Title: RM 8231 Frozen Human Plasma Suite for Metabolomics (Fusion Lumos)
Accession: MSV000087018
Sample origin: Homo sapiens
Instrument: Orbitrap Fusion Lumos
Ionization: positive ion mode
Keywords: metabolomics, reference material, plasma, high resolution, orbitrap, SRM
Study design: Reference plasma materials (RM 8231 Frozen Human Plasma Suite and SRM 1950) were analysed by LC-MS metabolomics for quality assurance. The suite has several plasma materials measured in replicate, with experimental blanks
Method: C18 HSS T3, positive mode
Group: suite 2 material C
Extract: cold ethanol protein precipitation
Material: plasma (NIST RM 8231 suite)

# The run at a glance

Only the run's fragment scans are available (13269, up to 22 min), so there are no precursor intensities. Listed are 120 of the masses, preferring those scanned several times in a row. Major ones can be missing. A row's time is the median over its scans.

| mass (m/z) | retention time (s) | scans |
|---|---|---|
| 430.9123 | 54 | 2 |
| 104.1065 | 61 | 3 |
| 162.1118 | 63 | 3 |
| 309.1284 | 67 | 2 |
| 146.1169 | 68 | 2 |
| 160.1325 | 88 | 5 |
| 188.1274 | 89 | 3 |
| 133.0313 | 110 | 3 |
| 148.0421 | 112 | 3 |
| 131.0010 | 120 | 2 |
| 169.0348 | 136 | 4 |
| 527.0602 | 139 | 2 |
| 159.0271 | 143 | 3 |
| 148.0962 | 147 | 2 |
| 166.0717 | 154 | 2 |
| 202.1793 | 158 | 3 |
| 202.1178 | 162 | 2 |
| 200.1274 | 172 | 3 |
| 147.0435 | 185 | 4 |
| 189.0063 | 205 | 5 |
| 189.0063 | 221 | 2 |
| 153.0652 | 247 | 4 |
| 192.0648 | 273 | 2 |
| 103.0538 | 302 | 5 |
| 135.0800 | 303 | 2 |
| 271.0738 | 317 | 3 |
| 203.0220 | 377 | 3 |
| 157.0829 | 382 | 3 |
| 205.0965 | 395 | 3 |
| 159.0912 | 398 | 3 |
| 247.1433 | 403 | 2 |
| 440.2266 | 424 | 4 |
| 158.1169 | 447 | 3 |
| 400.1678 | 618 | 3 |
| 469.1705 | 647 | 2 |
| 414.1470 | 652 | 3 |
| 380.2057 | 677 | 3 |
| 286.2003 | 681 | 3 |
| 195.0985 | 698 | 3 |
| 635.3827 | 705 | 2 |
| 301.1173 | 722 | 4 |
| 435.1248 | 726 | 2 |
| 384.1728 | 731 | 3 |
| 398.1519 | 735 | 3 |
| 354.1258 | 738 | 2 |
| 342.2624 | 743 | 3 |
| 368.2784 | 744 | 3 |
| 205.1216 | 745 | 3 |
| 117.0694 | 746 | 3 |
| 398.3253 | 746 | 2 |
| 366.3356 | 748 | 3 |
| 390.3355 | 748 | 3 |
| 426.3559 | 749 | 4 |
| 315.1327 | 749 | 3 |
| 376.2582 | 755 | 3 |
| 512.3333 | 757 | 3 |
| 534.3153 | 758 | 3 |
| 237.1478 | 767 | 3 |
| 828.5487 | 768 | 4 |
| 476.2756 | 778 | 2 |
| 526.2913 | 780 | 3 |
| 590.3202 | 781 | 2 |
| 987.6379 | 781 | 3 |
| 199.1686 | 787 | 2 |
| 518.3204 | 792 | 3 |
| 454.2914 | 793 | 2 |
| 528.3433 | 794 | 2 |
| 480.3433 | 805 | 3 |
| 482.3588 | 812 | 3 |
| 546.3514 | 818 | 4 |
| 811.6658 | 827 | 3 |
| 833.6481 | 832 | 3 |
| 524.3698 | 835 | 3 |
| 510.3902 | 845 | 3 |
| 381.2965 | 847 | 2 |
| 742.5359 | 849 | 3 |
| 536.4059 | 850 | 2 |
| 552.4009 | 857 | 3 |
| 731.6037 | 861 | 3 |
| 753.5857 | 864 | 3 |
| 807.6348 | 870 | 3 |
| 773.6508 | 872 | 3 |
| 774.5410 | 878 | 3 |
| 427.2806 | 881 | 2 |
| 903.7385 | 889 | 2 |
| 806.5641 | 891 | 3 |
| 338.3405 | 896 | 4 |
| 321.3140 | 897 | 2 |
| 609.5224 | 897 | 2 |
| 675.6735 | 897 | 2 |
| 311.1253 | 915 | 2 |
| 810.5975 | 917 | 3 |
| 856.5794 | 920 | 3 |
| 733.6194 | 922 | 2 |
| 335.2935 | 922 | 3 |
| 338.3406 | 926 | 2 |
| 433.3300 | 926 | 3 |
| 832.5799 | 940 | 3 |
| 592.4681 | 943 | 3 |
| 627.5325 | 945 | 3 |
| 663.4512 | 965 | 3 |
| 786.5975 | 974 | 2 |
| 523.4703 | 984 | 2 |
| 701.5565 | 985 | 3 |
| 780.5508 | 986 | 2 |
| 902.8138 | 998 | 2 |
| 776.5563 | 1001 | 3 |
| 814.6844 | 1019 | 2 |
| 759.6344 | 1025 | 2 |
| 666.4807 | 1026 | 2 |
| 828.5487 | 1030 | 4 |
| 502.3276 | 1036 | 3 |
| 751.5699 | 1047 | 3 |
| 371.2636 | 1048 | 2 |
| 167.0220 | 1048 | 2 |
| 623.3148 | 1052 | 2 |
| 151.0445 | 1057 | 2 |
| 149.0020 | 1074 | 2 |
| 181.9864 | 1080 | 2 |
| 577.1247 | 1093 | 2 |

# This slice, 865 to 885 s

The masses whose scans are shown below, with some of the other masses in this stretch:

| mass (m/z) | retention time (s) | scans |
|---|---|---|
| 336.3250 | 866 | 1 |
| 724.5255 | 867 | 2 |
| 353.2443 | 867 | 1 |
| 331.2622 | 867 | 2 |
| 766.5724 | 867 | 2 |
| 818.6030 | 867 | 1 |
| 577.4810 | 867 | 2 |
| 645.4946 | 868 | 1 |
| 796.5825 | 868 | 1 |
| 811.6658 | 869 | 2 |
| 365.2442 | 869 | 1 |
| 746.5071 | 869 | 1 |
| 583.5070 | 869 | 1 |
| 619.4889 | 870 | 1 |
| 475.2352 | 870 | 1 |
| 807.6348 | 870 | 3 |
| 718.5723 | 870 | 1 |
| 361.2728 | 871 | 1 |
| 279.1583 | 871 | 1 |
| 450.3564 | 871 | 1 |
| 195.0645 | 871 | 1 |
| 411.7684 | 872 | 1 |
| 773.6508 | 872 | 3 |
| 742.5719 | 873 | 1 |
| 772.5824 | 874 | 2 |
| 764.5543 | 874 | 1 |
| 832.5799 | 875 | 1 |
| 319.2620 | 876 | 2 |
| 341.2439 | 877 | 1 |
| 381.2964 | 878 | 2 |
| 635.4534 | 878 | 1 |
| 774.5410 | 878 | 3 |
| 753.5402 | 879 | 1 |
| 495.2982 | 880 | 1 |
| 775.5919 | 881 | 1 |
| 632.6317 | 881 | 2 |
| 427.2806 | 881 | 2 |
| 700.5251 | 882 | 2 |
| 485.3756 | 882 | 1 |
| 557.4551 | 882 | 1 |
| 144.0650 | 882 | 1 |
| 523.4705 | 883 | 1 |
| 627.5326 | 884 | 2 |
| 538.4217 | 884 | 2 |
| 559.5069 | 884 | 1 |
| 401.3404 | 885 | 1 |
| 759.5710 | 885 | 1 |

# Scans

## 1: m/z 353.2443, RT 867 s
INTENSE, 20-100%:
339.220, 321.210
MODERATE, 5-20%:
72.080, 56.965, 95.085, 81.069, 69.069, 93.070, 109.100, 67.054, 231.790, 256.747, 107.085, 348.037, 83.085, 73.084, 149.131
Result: The ion is C22H34NaO2+. Another ion of the same compound would help confirm this. Some main peaks are unassigned, so the spectrum may be mixed.

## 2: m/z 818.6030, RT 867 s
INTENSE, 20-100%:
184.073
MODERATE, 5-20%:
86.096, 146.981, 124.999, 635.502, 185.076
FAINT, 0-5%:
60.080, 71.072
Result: Ion C48H85NO7P+, likely [M+H]+ of C48H84NO7P; structure open. (p = 0.90). Likely class: Glycerophospholipids.
Annotated peaks: 86.096 C5H12N+ | 124.999 C2H6O4P+ | 184.073 C5H15NO4P+

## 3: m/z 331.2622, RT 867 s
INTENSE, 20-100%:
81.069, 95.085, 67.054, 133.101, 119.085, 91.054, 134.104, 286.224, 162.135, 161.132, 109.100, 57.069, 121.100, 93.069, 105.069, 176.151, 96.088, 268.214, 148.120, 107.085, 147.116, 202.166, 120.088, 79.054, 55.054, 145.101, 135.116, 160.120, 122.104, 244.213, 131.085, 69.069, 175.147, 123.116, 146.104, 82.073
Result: The ion is C22H35O2+. (p = 1.00).
Annotated peaks: 55.054 C4H7+ | 57.069 C4H9+ | 67.054 C5H7+ | 69.069 C5H9+ | 79.054 C6H7+ | 81.069 C6H9+ | 91.054 C7H7+ | 93.069 C7H9+ | 95.085 C7H11+ | 105.069 C8H9+ | 107.085 C8H11+ | 109.100 C8H13+ | 119.085 C9H11+ | 121.100 C9H13+ | 123.116 C9H15+ | 131.085 C10H11+ | 133.101 C10H13+ | 135.116 C10H15+ | 145.101 C11H13+ | 147.116 C11H15+ | 161.132 C12H17+ | 175.147 C13H19+

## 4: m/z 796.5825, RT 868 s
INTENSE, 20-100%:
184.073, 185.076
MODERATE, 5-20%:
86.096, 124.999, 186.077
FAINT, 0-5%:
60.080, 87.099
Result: The ion is C45H83NO8P+. (p = 0.94).
Annotated peaks: 86.096 C5H12N+ | 124.999 C2H6O4P+ | 184.073 C5H15NO4P+

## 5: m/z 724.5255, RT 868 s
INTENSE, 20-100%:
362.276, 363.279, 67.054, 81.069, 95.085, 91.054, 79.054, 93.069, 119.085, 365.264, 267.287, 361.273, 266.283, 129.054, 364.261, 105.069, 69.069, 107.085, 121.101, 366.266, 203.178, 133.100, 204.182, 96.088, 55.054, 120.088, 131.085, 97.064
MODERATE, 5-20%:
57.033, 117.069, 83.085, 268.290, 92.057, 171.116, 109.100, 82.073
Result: The ion is C41H75NO7P+. (p = 0.99). Likely class: Glycerophospholipids.
Annotated peaks: 55.054 C4H7+ | 57.033 C3H5O+ | 67.054 C5H7+ | 69.069 C5H9+ | 79.054 C6H7+ | 81.069 C6H9+ | 83.085 C6H11+ | 91.054 C7H7+ | 93.069 C7H9+ | 95.085 C7H11+ | 97.064 C6H9O+ | 105.069 C8H9+ | 107.085 C8H11+ | 109.100 C8H13+ | 117.069 C9H9+ | 119.085 C9H11+ | 121.101 C9H13+ | 129.054 C6H9O3+ | 131.085 C10H11+ | 133.100 C10H13+ | 171.116 C13H15+ | 203.178 C15H23+ | 266.283 C18H36N+ | 361.273 C26H35N+• | 364.261 C25H34NO+

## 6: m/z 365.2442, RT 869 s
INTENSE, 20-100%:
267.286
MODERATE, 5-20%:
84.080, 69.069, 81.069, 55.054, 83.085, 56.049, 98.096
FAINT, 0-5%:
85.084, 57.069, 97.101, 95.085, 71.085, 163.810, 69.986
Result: Fragments with one fitting formula: 98.096 C6H12N+, 84.080 C5H10N+, 83.085 C6H11+, 81.069 C6H9+, 69.069 C5H9+, 56.049 C3H6N+, 55.054 C4H7+.

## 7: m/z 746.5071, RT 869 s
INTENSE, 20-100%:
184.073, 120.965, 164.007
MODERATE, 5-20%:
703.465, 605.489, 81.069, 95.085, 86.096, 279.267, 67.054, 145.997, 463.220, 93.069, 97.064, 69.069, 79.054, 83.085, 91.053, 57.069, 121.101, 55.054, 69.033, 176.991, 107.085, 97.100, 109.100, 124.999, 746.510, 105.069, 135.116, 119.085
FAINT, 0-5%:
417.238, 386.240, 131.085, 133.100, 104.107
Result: Best ion formula, uncertain: C41H74NNaO7P+. (p = 0.72). Likely class: Glycerophospholipids.
Annotated peaks: 55.054 C4H7+ | 57.069 C4H9+ | 67.054 C5H7+ | 69.033 C4H5O+ | 69.069 C5H9+ | 79.054 C6H7+ | 81.069 C6H9+ | 83.085 C6H11+ | 86.096 C5H12N+ | 91.053 C7H7+ | 93.069 C7H9+ | 95.085 C7H11+ | 97.064 C6H9O+ | 97.100 C7H13+ | 105.069 C8H9+ | 107.085 C8H11+ | 109.100 C8H13+ | 119.085 C9H11+ | 121.101 C9H13+ | 131.085 C10H11+ | 133.100 C10H13+ | 135.116 C10H15+ | 145.997 C2H6NNaO3P+ | 164.007 C2H8NNaO4P+ | 176.991 C3H7NaO5P+ | 386.240 C18H38NNaO4P+ | 417.238 C21H38O6P+ | 605.489 C37H68NO3P+• | 746.510 C41H74NNaO7P+ precursor

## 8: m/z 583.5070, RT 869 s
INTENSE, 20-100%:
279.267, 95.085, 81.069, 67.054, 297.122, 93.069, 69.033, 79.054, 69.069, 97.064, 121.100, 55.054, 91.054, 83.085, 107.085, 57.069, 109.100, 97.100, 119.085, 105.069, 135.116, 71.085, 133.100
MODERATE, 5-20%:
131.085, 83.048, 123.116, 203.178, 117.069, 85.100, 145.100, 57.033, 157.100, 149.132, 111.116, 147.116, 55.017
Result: The ion is C39H67O3+. Another ion of the same compound would help confirm this. (p = 0.95).
Annotated peaks: 55.017 C3H3O+ | 55.054 C4H7+ | 57.033 C3H5O+ | 57.069 C4H9+ | 67.054 C5H7+ | 69.033 C4H5O+ | 69.069 C5H9+ | 71.085 C5H11+ | 79.054 C6H7+ | 81.069 C6H9+ | 83.048 C5H7O+ | 83.085 C6H11+ | 85.100 C6H13+ | 91.054 C7H7+ | 93.069 C7H9+ | 95.085 C7H11+ | 97.064 C6H9O+ | 97.100 C7H13+ | 105.069 C8H9+ | 107.085 C8H11+ | 109.100 C8H13+ | 111.116 C8H15+ | 117.069 C9H9+ | 119.085 C9H11+ | 121.100 C9H13+ | 123.116 C9H15+ | 131.085 C10H11+ | 133.100 C10H13+ | 135.116 C10H15+ | 145.100 C11H13+ | 147.116 C11H15+ | 149.132 C11H17+ | 157.100 C12H13+ | 203.178 C15H23+

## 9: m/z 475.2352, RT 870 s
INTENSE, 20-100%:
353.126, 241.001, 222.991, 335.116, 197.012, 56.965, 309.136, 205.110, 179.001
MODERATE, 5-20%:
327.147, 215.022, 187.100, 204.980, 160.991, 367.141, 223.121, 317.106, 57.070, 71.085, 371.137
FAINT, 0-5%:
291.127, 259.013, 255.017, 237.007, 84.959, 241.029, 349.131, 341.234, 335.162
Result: Fragments with one fitting formula: 71.085 C5H11+, 57.070 C4H9+.

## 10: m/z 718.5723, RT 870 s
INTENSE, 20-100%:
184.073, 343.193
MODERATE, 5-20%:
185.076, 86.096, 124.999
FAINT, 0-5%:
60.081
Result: ether phosphatidylcholine; PC O-32:1; C40H80NO7P; [M+H]+.
Annotated peaks: 86.096 C5H12N+ | 124.999 C2H6O4P+ | 184.073 C5H15NO4P+

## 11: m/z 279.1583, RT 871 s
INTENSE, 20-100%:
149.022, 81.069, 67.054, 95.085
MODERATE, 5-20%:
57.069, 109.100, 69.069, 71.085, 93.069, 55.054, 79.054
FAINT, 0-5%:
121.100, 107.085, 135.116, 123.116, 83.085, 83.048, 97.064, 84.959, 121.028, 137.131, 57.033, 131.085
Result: Ion C16H23O4+, likely [M+H]+ of C16H22O4; structure open. (p = 0.99).
Annotated peaks: 55.054 C4H7+ | 57.069 C4H9+ | 67.054 C5H7+ | 69.069 C5H9+ | 71.085 C5H11+ | 79.054 C6H7+ | 81.069 C6H9+ | 93.069 C7H9+ | 95.085 C7H11+ | 107.085 C8H11+ | 109.100 C8H13+ | 121.100 C9H13+ | 135.116 C10H15+ | 149.022 C8H5O3+

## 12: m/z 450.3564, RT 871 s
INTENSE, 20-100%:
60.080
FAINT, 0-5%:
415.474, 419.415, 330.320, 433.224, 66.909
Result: Best ion formula, uncertain: C27H48NO4+. (p = 0.71).
Annotated peaks: 60.080 C3H10N+

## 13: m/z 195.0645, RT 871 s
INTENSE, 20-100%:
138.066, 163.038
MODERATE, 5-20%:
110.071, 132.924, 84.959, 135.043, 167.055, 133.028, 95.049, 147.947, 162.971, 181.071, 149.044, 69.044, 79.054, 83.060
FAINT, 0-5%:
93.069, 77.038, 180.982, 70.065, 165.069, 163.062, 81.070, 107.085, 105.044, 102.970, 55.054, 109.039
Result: Ion C10H11O4+, likely [M+H]+ of C10H10O4; structure open. This scan alone may not settle the call. (p = 0.90).
Structure candidates for C10H10O4 [M+H]+, most likely first: Dimethyl phthalate, COC(=O)c1ccccc1C(=O)OC (0.25) | none of these (0.75)
Annotated peaks: 79.054 C6H7+ | 93.069 C7H9+ | 95.049 C6H7O+ | 133.028 C8H5O2+ loss of C2H6O2 | 135.043 C8H7O2+ loss of C2H4O2 | 138.066 C8H10O2+• | 163.038 C9H7O3+ loss of CH4O

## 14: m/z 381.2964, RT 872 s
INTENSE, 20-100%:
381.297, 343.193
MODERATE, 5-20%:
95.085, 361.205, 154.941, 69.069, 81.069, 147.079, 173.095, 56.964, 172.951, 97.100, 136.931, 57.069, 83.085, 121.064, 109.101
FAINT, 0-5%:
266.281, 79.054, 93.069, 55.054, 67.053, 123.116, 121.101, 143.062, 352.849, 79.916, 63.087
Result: The ion is C21H42NaO4+. Another ion of the same compound would help confirm this.

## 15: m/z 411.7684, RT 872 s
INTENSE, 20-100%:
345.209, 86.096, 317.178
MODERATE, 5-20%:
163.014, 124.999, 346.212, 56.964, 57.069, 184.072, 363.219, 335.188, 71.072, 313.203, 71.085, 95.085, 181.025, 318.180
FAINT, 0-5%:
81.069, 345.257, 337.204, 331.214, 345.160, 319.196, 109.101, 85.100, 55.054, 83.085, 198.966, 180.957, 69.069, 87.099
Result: Fragments with one fitting formula: 95.085 C7H11+, 86.096 C5H12N+, 71.085 C5H11+, 57.069 C4H9+.

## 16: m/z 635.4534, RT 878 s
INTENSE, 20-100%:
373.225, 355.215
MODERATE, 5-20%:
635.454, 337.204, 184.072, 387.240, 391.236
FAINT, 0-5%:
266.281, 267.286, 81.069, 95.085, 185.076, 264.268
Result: Candidate ion formulas, none certain: C34H69O6P2+, score 0.24.

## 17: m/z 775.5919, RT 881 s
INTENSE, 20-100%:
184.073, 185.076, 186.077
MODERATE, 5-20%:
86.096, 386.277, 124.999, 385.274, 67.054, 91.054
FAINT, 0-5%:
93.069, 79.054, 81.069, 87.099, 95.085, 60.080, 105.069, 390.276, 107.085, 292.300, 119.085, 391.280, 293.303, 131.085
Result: Best ion formula, uncertain: C42H84N2O8P+. Another ion of the same compound would help confirm this. (p = 0.53).
Annotated peaks: 67.054 C5H7+ | 79.054 C6H7+ | 81.069 C6H9+ | 86.096 C5H12N+ | 91.054 C7H7+ | 93.069 C7H9+ | 124.999 C2H6O4P+ | 184.073 C5H15NO4P+

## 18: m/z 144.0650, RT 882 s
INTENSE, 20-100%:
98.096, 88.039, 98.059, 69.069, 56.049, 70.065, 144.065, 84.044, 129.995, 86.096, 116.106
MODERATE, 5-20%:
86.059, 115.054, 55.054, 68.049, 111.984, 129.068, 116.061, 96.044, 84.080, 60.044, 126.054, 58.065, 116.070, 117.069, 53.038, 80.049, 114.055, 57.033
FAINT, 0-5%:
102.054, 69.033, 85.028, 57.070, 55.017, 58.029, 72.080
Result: The ion is C6H10NO3+. (p = 0.94).
Annotated peaks: 53.038 C4H5+ loss of C2H5NO3 | 55.054 C4H7+ loss of C2H3NO3 | 56.049 C3H6N+ loss of C3H4O3 | 57.033 C3H5O+ loss of C3H5NO2 | 57.070 C4H9+ loss of C2HNO3 | 58.065 C3H8N+ loss of C3H2O3 | 60.044 C2H6NO+ loss of C4H4O2 | 68.049 C4H6N+ loss of C2H4O3 | 69.033 C4H5O+ loss of C2H5NO2 | 69.069 C5H9+ loss of CHNO3 | 70.065 C4H8N+ loss of C2H2O3 | 80.049 C5H6N+ loss of CH2O2 + H2O | 84.044 C4H6NO+ loss of C2H4O2 | 85.028 C4H5O2+ loss of C2H5NO | 86.059 C4H8NO+ loss of C2H2O2 | 88.039 C3H6NO2+ loss of C3H4O | 96.044 C5H6NO+ loss of CH4O2 | 98.059 C5H8NO+ loss of CH2O2 | 102.054 C4H8NO2+ loss of C2H2O | 114.055 C5H8NO2+ loss of CH2O | 116.070 C5H10NO2+ loss of CO | 126.054 C6H8NO2+ loss of H2O | 144.065 C6H10NO3+ precursor

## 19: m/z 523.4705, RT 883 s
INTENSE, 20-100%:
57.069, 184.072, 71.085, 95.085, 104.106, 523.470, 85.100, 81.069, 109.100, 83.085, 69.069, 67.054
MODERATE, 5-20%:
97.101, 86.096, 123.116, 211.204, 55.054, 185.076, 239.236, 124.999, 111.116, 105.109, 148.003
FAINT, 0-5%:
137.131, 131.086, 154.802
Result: Fragments with one fitting formula: 123.116 C9H15+, 111.116 C8H15+, 109.100 C8H13+, 104.106 C5H14NO+, 97.101 C7H13+, 95.085 C7H11+, 86.096 C5H12N+, 85.100 C6H13+, 83.085 C6H11+, 81.069 C6H9+, 71.085 C5H11+, 69.069 C5H9+, 67.054 C5H7+, 57.069 C4H9+, 55.054 C4H7+. Often a marker: 104.106 (choline); isomers are possible.

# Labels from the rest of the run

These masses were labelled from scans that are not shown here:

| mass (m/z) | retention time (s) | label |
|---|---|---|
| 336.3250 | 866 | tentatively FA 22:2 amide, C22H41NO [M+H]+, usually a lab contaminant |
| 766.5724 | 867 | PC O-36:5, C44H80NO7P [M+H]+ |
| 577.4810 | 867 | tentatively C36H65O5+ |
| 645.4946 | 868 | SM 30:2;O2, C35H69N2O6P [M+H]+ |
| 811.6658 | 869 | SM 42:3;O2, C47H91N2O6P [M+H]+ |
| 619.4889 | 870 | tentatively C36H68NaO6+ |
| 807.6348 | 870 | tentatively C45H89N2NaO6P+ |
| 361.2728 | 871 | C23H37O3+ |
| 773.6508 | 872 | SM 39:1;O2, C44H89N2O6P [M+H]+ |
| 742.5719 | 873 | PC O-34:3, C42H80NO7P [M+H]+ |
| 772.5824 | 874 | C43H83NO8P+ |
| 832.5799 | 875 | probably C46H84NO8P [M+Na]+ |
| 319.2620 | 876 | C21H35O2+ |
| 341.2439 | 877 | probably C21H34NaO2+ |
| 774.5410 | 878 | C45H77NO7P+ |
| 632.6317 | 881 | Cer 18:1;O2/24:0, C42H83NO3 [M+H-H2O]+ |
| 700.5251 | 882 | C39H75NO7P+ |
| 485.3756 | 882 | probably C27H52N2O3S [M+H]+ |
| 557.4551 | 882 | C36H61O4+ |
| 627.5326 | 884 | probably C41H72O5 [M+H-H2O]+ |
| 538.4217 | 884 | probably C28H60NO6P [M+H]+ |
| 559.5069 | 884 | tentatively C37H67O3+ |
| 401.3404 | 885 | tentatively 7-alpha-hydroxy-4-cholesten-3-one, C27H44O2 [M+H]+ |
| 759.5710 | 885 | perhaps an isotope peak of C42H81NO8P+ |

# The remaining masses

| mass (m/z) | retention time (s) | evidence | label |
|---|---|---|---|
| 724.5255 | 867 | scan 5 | C41H75NO7P+ |
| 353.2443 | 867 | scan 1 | probably C22H34NaO2+ (the spectrum may be mixed) |
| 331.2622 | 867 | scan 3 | C22H35O2+ |
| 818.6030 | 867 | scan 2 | probably C48H84NO7P [M+H]+ |
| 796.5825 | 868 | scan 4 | C45H83NO8P+ |
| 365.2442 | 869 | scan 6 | no label |
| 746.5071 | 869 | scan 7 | tentatively C41H74NNaO7P+ |
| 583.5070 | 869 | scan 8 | probably C39H67O3+ |
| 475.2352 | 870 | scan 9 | no label |
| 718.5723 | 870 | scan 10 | PC O-32:1, C40H80NO7P [M+H]+ |
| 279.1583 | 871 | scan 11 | probably C16H22O4 [M+H]+ |
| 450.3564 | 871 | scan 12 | tentatively C27H48NO4+ |
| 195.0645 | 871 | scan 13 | probably C10H10O4 [M+H]+ |
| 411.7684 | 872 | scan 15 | no label |
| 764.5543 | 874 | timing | probably [M+Na]+ of the molecule that gives 742.5719 (PC O-34:3) |
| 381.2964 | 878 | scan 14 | probably C21H42NaO4+ |
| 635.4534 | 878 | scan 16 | no label |
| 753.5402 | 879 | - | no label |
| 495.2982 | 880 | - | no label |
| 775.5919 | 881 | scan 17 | tentatively C42H84N2O8P+ |
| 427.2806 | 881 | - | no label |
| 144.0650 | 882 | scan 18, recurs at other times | C6H10NO3+ (perhaps background, or a peak's tail) |
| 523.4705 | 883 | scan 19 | no label |

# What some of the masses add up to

- At 873 s, 2 masses probably come from one molecule, PC O-34:3 (C42H80NO7P): 742.5719 [M+H]+ and 764.5543 [M+Na]+.